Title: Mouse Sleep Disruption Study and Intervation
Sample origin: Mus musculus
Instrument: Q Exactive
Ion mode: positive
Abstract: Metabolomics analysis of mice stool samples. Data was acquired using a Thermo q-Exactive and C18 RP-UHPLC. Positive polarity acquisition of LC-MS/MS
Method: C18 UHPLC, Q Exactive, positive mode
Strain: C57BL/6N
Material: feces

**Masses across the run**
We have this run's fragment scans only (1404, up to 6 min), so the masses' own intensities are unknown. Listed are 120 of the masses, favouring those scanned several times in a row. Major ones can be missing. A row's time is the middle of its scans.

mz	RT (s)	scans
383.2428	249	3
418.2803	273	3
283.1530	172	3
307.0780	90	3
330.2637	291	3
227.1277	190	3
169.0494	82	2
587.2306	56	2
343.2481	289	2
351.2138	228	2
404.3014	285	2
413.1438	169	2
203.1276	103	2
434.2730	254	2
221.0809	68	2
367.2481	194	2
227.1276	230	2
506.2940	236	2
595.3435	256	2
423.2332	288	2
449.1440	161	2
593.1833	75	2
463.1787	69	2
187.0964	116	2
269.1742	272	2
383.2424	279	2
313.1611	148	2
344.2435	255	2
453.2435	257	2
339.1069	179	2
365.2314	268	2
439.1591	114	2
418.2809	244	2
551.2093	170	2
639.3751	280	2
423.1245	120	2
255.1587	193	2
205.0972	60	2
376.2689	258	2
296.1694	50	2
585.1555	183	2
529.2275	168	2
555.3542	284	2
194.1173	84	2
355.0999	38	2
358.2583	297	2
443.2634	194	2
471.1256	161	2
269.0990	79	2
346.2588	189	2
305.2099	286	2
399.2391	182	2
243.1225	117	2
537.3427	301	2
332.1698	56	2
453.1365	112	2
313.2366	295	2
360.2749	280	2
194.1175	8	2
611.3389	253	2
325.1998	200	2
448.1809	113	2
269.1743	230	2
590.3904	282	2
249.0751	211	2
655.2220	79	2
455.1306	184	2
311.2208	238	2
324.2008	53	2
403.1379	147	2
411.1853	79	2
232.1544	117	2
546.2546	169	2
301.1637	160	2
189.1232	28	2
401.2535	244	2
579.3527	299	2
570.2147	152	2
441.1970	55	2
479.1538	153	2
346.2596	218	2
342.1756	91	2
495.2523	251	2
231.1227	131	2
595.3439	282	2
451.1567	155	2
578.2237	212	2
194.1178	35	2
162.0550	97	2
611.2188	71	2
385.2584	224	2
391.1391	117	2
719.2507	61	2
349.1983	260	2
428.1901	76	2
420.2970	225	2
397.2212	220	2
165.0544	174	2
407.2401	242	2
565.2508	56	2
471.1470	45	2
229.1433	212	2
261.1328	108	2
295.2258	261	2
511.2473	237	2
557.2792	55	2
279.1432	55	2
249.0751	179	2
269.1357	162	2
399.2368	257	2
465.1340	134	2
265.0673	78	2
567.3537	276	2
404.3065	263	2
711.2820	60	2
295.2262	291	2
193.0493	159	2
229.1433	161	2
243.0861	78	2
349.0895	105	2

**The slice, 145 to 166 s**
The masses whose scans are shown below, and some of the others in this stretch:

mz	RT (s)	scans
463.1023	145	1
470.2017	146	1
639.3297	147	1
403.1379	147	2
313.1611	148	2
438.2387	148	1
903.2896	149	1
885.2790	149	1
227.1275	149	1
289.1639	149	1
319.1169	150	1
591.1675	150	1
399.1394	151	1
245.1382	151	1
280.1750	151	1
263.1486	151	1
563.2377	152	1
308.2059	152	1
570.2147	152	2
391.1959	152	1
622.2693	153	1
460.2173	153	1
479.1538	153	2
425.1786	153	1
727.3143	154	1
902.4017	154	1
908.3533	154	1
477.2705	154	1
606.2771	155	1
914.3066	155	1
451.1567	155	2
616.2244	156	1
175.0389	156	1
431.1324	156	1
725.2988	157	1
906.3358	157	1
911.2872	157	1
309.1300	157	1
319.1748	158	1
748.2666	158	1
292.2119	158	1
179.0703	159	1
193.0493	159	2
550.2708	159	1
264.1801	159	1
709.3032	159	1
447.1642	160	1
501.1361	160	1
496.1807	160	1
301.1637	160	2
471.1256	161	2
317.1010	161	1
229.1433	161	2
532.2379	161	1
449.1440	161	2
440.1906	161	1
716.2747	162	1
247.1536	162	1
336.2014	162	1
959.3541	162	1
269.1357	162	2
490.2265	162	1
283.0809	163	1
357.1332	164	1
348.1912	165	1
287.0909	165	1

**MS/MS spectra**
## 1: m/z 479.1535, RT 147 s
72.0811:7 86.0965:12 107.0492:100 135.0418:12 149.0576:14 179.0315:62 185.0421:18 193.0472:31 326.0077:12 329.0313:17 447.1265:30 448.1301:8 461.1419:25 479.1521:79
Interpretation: Precursor loses H2O to 461.1419, CH4O to 447.1265. Fragments with one fitting formula: 86.0965 C5H12N+, 72.0811 C4H10N+.

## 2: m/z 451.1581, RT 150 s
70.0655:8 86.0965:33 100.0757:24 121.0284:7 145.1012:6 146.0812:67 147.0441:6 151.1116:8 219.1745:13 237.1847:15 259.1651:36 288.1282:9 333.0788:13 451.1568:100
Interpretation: Fragments with one fitting formula: 146.0812 C6H12NO3+, 145.1012 C11H13+, 86.0965 C5H12N+, 70.0655 C4H8N+. Ranked ion formulas (unconfirmed): C17H27N2O12+, score 0.17.

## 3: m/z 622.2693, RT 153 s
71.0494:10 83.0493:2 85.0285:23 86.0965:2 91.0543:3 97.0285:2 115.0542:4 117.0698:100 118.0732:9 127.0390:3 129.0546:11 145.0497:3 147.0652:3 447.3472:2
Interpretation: Ion C27H44NO15+, likely [M+NH4]+ of C27H40O15; structure open. Confidence 0.75.
Possible structures for C27H40O15 [M+NH4]+ (probability): CC1OC(OCC2OC(OCC=Cc3ccccc3)C(OC3OC(CO)C(O)C(O)C3O)C(O)C2O)C(O)C(O)C1O (in silico) 0.11; not listed 0.89
Peaks: 129.0546 C6H9O3+; 117.0698 C9H9+; 85.0285 C4H5O2+; 71.0494 C4H7O+

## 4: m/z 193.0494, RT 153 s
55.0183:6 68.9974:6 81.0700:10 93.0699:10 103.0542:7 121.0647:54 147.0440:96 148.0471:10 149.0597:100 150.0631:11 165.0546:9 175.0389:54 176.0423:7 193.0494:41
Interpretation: Level 3: related to the [M+H]+ ion of 5-Hydroxy-2-methyl-1H-indole-3-carboxylic acid, Cc1[nH]c2ccc(O)cc2c1C(=O)O, with +O -HN (+0.9840 Da). 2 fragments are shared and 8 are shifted. Likely C10H8O4, observed as [M+H]+. The formula is firmer than the structure.
Peaks: 193.0494 C10H9O4+ (precursor); 175.0389 C10H7O3+ (H2O lost); 149.0597 C9H9O2+ (CO2 lost); 147.0440 C9H7O2+ (CH2O2 lost); 121.0647 C8H9O+ (C2O3 lost); 103.0542 C8H7+ (C2H2O4 lost); 93.0699 C7H9+ (C3O4 lost)

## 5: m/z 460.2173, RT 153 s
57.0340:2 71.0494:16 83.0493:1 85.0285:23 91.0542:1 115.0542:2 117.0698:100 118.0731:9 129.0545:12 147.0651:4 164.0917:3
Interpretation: [M+NH4]+ of C21H30O10; a weak lead is CC1OC(OCC2OC(OCC=Cc3ccccc3)C(O)C(O)C2O)C(O)C(O)C1O or something close to it. Confidence 0.52. Likely class: Fatty Acyls.
Possible structures for C21H30O10 [M+NH4]+ (probability): CC1OC(OCC2OC(OCC=Cc3ccccc3)C(O)C(O)C2O)C(O)C(O)C1O 0.33; not listed 0.67
Peaks: 129.0545 C6H9O3+; 117.0698 C9H9+; 85.0285 C4H5O2+; 71.0494 C4H7O+

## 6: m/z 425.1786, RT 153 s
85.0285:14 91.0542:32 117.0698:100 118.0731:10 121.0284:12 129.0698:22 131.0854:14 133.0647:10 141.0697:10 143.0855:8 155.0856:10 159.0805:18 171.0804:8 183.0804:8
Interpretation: Fragments with one fitting formula: 155.0856 C12H11+, 143.0855 C11H11+, 141.0697 C11H9+, 131.0854 C10H11+, 129.0698 C10H9+, 117.0698 C9H9+, 91.0542 C7H7+, 85.0285 C4H5O2+. Ranked ion formulas (unconfirmed): C21H29O9+, score 0.18.

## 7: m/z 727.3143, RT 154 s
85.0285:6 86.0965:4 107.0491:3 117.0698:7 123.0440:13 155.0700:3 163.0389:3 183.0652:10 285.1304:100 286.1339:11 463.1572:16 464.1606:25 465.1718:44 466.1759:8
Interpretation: Fragments with one fitting formula: 117.0698 C9H9+, 85.0285 C4H5O2+.

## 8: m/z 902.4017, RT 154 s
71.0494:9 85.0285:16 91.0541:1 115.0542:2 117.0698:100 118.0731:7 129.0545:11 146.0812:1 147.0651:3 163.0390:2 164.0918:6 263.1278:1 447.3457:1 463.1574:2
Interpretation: Elutes with scan 5, and together they fit one molecule, C21H30O10, as [M+NH4]+ there and [2M+NH4]+ here. [2M+NH4]+ of C21H30O10; a weak lead is CC1OC(OCC2OC(OCC=Cc3ccccc3)C(O)C(O)C2O)C(O)C(O)C1O or something close to it. Another ion of the same compound would help confirm this. Confidence 0.50.
Peaks: 164.0918 C6H14NO4+; 129.0545 C6H9O3+; 117.0698 C9H9+; 85.0285 C4H5O2+; 71.0494 C4H7O+

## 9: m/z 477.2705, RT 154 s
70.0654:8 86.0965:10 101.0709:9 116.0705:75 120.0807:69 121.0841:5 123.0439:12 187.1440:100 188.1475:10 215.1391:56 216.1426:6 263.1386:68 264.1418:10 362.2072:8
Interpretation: Ion C24H37N4O6+, likely [M+H]+ of C24H36N4O6; structure open. Confidence 0.98. Likely class: Polypeptides.
Possible structures for C24H36N4O6 [M+H]+ (probability): CCC(C)C(NC(=O)C(N)C(C)O)C(=O)NC(Cc1ccccc1)C(=O)N1CCCC1C(=O)O (in silico) 0.19; CC(C)CC(NC(=O)C(N)C(C)O)C(=O)NC(Cc1ccccc1)C(=O)N1CCCC1C(=O)O (in silico) 0.03; not listed 0.78
Peaks: 362.2072 C19H28N3O4+ (C5H9NO2 lost); 263.1386 C14H19N2O3+; 215.1391 C10H19N2O3+; 187.1440 C9H19N2O2+; 123.0439 C7H7O2+; 120.0807 C8H10N+; 116.0705 C5H10NO2+; 101.0709 C4H9N2O+; 86.0965 C5H12N+; 70.0654 C4H8N+

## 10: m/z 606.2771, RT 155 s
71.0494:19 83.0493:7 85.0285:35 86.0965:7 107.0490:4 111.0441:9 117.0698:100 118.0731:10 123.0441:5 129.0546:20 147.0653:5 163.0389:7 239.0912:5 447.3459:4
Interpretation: Fragments with one fitting formula: 117.0698 C9H9+, 86.0965 C5H12N+, 85.0285 C4H5O2+, 83.0493 C5H7O+, 71.0494 C4H7O+.

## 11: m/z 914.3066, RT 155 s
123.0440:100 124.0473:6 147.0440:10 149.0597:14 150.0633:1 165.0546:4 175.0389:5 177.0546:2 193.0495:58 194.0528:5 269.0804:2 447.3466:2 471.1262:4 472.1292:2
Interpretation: Ion C44H52NO20+, likely [2M+NH4]+ of C22H24O10; structure open. Confidence 0.90. Likely class: Organooxygen compounds. Another ion of the same compound would help confirm this.
Peaks: 193.0495 C10H9O4+; 175.0389 C10H7O3+; 149.0597 C9H9O2+; 147.0440 C9H7O2+; 123.0440 C7H7O2+

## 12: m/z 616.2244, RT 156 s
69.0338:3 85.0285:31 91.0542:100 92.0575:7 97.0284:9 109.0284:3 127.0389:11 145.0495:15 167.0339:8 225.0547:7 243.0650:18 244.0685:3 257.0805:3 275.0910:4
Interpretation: Ion C27H38NO15+, likely [M+NH4]+ of C27H34O15; structure open. Confidence 0.98. Likely class: Organooxygen compounds.
Peaks: 243.0650 C14H11O4+; 225.0547 C14H9O3+; 167.0339 C8H7O4+; 145.0495 C6H9O4+; 127.0389 C6H7O3+; 97.0284 C5H5O2+; 91.0542 C7H7+; 85.0285 C4H5O2+

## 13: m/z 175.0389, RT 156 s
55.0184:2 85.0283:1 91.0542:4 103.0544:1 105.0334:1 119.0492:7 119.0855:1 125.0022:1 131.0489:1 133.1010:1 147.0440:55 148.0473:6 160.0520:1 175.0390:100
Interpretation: Comes out with scan 4, and together they fit one molecule, C10H8O4, as [M+H]+ there and [M+H-H2O]+ here. The ion is then C10H7O3+.
Peaks: 175.0390 C10H7O3+ (precursor); 147.0440 C9H7O2+ (CO lost); 119.0492 C8H7O+ (C2O2 lost); 91.0542 C7H7+ (C3O3 lost)

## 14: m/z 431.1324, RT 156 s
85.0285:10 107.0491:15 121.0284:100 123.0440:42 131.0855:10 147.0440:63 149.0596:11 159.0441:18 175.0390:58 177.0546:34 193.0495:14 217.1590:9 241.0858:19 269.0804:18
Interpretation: Tentative composition C22H23O9+. Confidence 0.66.
Peaks: 269.0804 C16H13O4+ (C6H10O5 lost); 241.0858 C15H13O3+ (C7H10O6 lost); 193.0495 C10H9O4+; 177.0546 C10H9O3+; 175.0390 C10H7O3+; 159.0441 C10H7O2+; 149.0596 C9H9O2+; 147.0440 C9H7O2+; 131.0855 C10H11+; 123.0440 C7H7O2+; 121.0284 C7H5O2+; 107.0491 C7H7O+; 85.0285 C4H5O2+

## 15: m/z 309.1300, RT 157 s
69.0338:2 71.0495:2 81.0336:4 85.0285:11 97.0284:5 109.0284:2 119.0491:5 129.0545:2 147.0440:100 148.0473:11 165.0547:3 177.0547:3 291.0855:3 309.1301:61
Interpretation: Fragments with one fitting formula: 85.0285 C4H5O2+.

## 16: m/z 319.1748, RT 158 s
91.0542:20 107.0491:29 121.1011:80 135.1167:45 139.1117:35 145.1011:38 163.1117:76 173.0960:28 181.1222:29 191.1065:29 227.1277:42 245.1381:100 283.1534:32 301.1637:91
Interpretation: Ion C15H27O7+, likely [M+H]+ of C15H26O7; structure open. Confidence 0.98.
Peaks: 301.1637 C15H25O6+ (H2O lost); 283.1534 C15H23O5+ (2 H2O lost); 245.1381 C12H21O5+ (C3H6O2 lost); 227.1277 C12H19O4+ (C3H8O3 lost); 191.1065 C12H15O2+; 181.1222 C11H17O2+ (C4H10O5 lost); 173.0960 C12H13O+; 163.1117 C11H15O+; 145.1011 C11H13+; 139.1117 C9H15O+ (C6H12O6 lost); 135.1167 C10H15+ (C5H12O7 lost); 121.1011 C9H13+ (C6H14O7 lost); 107.0491 C7H7O+; 91.0542 C7H7+

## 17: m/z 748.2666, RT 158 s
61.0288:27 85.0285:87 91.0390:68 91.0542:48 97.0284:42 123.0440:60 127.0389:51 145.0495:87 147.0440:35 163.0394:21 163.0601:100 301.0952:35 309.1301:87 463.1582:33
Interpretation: Fragments with one fitting formula: 91.0542 C7H7+, 91.0390 C3H7O3+, 85.0285 C4H5O2+, 61.0288 C2H5O2+.

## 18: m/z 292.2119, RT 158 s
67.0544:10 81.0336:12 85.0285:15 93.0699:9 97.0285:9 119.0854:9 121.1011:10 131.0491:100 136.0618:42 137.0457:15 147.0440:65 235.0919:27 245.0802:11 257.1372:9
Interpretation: Fragments with one fitting formula: 85.0285 C4H5O2+, 81.0336 C5H5O+, 67.0544 C5H7+.

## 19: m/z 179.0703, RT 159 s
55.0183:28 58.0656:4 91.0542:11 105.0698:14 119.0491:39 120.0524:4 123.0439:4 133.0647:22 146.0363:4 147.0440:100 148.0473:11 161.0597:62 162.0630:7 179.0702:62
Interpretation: Coniferyl aldehyde, C10H10O3, [M+H]+, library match (level 2). SMILES COc1cc(C=CC=O)ccc1O Isomers are not excluded. Compound class: Benzenoids > Phenols.
Peaks: 179.0702 C10H11O3+ (precursor); 161.0597 C10H9O2+ (H2O lost); 147.0440 C9H7O2+ coumaroyl acylium; 133.0647 C9H9O+ (CH2O2 lost); 123.0439 C7H7O2+ (piece *c1ccc(O)c(OC)c1); 119.0491 C8H7O+ (C2H4O2 lost); 105.0698 C8H9+ (C2H2O3 lost); 91.0542 C7H7+ benzyl/tropylium; 55.0183 C3H3O+ (C7H8O2 lost)

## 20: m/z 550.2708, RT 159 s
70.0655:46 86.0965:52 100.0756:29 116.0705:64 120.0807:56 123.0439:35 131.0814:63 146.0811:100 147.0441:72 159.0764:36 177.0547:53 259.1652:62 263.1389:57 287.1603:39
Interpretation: Fragments with one fitting formula: 159.0764 C6H11N2O3+, 146.0811 C6H12NO3+, 131.0814 C5H11N2O2+, 120.0807 C8H10N+, 116.0705 C5H10NO2+, 86.0965 C5H12N+, 70.0655 C4H8N+.

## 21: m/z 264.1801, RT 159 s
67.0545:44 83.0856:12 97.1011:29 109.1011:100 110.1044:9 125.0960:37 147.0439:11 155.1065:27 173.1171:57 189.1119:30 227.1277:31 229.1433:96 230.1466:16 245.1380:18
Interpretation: A weak lead: MG 9:1;O, C12H22O5, [M+NH4]+. Confidence 0.52.
Peaks: 229.1433 C12H21O4+ (H2O + NH3 lost); 189.1119 C9H17O4+ (C3H9NO lost); 173.1171 C9H17O3+ (C3H9NO2 lost); 155.1065 C9H15O2+; 125.0960 C8H13O+; 109.1011 C8H13+; 97.1011 C7H13+ (C5H13NO5 lost); 83.0856 C6H11+ (C6H15NO5 lost); 67.0545 C5H7+

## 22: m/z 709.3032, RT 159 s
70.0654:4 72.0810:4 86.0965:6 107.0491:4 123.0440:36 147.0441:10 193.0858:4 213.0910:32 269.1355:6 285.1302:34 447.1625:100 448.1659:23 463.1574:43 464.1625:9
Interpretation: Fragments with one fitting formula: 86.0965 C5H12N+. Ranked ion formulas (unconfirmed): C30H49N2O17+, score 0.09.

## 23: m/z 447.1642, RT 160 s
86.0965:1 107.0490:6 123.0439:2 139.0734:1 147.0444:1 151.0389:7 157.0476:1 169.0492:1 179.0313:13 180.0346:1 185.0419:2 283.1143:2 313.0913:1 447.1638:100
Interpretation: Tentative composition C23H27O9+.

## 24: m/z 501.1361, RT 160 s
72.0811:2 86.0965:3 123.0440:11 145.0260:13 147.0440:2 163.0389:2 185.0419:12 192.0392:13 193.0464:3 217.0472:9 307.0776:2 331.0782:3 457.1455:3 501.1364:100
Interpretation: Precursor loses CO2 to 457.1455. Fragments with one fitting formula: 86.0965 C5H12N+, 72.0811 C4H10N+.

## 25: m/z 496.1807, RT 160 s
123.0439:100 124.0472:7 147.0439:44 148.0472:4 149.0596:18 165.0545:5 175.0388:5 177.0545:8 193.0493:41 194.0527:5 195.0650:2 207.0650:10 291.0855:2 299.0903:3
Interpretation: Ion C23H30NO11+, likely [M+NH4]+ of C23H26O11; structure open. Confidence 0.98.
Peaks: 207.0650 C11H11O4+; 193.0493 C10H9O4+; 177.0545 C10H9O3+; 175.0388 C10H7O3+; 165.0545 C9H9O3+; 149.0596 C9H9O2+; 147.0439 C9H7O2+; 123.0439 C7H7O2+

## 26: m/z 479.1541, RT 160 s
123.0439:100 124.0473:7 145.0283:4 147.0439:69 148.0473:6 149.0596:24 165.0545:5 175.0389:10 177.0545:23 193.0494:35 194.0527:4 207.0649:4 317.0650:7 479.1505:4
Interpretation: Ion C23H27O11+, likely [M+H]+ of C23H26O11; structure open. Confidence 0.82.
Peaks: 479.1505 C23H27O11+ (precursor); 317.0650 C16H13O7+ (C7H14O4 lost); 207.0649 C11H11O4+; 193.0494 C10H9O4+; 177.0545 C10H9O3+; 175.0389 C10H7O3+; 165.0545 C9H9O3+; 149.0596 C9H9O2+; 147.0439 C9H7O2+; 123.0439 C7H7O2+

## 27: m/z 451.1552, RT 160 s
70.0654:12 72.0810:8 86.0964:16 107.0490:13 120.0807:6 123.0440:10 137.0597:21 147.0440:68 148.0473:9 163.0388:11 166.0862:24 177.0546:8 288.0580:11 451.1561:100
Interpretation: Fragments with one fitting formula: 120.0807 C8H10N+, 86.0964 C5H12N+, 72.0810 C4H10N+, 70.0654 C4H8N+. Ranked ion formulas (unconfirmed): C17H27N2O12+, score 0.45.

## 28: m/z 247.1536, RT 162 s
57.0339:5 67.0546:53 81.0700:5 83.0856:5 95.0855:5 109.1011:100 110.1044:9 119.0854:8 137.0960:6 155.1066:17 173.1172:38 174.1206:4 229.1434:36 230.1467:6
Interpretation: Comes out with scan 21, and together they fit one molecule, C12H22O5, as [M+NH4]+ there and [M+H]+ here. A weak lead: MG 9:1;O, C12H22O5, [M+H]+. Confidence 0.61.
Peaks: 229.1434 C12H21O4+ (H2O lost); 173.1172 C9H17O3+ (C3H6O2 lost); 155.1066 C9H15O2+ (C3H8O3 lost); 137.0960 C9H13O+; 119.0854 C9H11+; 109.1011 C8H13+ (C4H10O5 lost); 95.0855 C7H11+ (C5H12O5 lost); 83.0856 C6H11+ (C6H12O5 lost); 81.0700 C6H9+ (C6H14O5 lost); 67.0546 C5H7+ (C7H16O5 lost); 57.0339 C3H5O+ (C9H18O4 lost)

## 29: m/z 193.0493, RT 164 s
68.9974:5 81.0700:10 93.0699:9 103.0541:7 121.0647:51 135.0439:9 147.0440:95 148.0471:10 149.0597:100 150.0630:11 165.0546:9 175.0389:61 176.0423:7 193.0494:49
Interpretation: Tentative composition C10H9O4+. The call may need more than this one scan. Confidence 0.82.
Peaks: 193.0494 C10H9O4+ (precursor); 175.0389 C10H7O3+ (H2O lost); 165.0546 C9H9O3+ (CO lost); 149.0597 C9H9O2+ (CO2 lost); 147.0440 C9H7O2+ (CH2O2 lost); 135.0439 C8H7O2+ (C2H2O2 lost); 121.0647 C8H9O+ (C2O3 lost); 103.0541 C8H7+ (C2H2O4 lost); 93.0699 C7H9+ (C3O4 lost); 68.9974 C3HO2+ (C7H8O2 lost)

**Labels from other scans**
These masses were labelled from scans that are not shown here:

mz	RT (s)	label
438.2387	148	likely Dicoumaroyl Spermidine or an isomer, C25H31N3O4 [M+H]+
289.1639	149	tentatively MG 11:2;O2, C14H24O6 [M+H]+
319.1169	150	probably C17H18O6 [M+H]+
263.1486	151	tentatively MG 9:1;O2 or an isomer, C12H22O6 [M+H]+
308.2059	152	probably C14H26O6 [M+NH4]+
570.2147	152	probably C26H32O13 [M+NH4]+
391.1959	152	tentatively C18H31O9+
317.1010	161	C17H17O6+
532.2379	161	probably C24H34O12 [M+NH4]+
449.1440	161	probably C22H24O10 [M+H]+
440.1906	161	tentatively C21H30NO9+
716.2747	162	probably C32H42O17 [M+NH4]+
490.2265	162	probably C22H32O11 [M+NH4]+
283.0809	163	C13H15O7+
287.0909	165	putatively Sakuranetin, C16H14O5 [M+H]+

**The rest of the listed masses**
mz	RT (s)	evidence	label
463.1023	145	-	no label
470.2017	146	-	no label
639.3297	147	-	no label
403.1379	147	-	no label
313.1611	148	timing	probably [M+Na]+ of the molecule that gives 308.2059 (C14H26O6)
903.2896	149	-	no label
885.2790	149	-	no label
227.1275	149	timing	probably [M+H-2H2O]+ of the molecule that gives 263.1486 (tentatively MG 9:1;O2 or an isomer)
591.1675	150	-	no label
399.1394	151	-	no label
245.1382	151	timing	probably [M+H-H2O]+ of the molecule that gives 263.1486 (tentatively MG 9:1;O2 or an isomer)
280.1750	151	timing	probably [M+NH4]+ of the molecule that gives 263.1486 (tentatively MG 9:1;O2 or an isomer)
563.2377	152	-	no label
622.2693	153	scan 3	probably C27H40O15 [M+NH4]+
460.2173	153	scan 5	tentatively CC1OC(OCC2OC(OCC=Cc3ccccc3)C(O)C(O)C2O)C(O)C(O)C1O or an isomer, C21H30O10 [M+NH4]+
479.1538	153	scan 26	probably C23H26O11 [M+H]+
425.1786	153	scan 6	no label
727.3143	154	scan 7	no label
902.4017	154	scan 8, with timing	probably [2M+NH4]+ of the molecule that gives 460.2173 (C21H30O10)
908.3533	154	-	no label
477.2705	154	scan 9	probably C24H36N4O6 [M+H]+
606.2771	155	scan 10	no label
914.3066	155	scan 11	probably C22H24O10 [2M+NH4]+
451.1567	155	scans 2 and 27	no label
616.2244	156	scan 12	probably C27H34O15 [M+NH4]+
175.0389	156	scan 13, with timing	probably [M+H-H2O]+ of the molecule that gives 193.0493 (C10H8O4)
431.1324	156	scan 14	tentatively C22H23O9+
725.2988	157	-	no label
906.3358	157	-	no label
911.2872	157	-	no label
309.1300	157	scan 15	no label
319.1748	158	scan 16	probably C15H26O7 [M+H]+
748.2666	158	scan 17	no label
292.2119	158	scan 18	no label
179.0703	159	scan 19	putatively Coniferyl aldehyde, C10H10O3 [M+H]+
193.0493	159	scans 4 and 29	probably C10H8O4 [M+H]+
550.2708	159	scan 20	no label
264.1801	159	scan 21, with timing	probably [M+NH4]+ of the molecule that gives 247.1536 (tentatively MG 9:1;O)
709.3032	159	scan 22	no label
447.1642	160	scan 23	tentatively C23H27O9+
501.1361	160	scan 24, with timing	probably [M+Na]+ of the molecule that gives 496.1807 (C23H26O11)
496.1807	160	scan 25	probably C23H26O11 [M+NH4]+
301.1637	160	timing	probably [M+H-H2O]+ of the molecule that gives 319.1748 (C15H26O7)
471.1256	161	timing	probably [M+Na]+ of the molecule that gives 449.1440 (C22H24O10)
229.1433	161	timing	probably [M+H-H2O]+ of the molecule that gives 247.1536 (tentatively MG 9:1;O)
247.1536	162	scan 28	tentatively MG 9:1;O, C12H22O5 [M+H]+
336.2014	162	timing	probably [M+NH4]+ of the molecule that gives 319.1748 (C15H26O7)
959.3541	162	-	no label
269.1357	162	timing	probably [M+Na]+ of the molecule that gives 247.1536 (tentatively MG 9:1;O)
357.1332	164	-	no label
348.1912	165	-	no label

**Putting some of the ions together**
- At 151 s, 4 masses probably come from one molecule, tentatively MG 9:1;O2 or an isomer (C12H22O6): 263.1486 [M+H]+, 280.1750 [M+NH4]+, 245.1382 [M+H-H2O]+ and 227.1275 [M+H-2H2O]+.
- At 152 s, 2 masses probably come from one molecule, C14H26O6: 308.2059 [M+NH4]+ and 313.1611 [M+Na]+.
- At 153 s, 2 masses probably come from one molecule, tentatively CC1OC(OCC2OC(OCC=Cc3ccccc3)C(O)C(O)C2O)C(O)C(O)C1O or an isomer (C21H30O10): 460.2173 [M+NH4]+ and 902.4017 [2M+NH4]+.
- At 158 s, 3 masses probably come from one molecule, C15H26O7: 319.1748 [M+H]+, 336.2014 [M+NH4]+ and 301.1637 [M+H-H2O]+.
- At 159 s, 2 masses probably come from one molecule, C10H8O4: 193.0493 [M+H]+ and 175.0389 [M+H-H2O]+.
- At 160 s, 2 masses probably come from one molecule, C23H26O11: 496.1807 [M+NH4]+ and 501.1361 [M+Na]+.
- At 161 s, 2 masses probably come from one molecule, C22H24O10: 449.1440 [M+H]+ and 471.1256 [M+Na]+.
- At 162 s, 4 masses probably come from one molecule, tentatively MG 9:1;O (C12H22O5): 247.1536 [M+H]+, 269.1357 [M+Na]+, 264.1801 [M+NH4]+ and 229.1433 [M+H-H2O]+.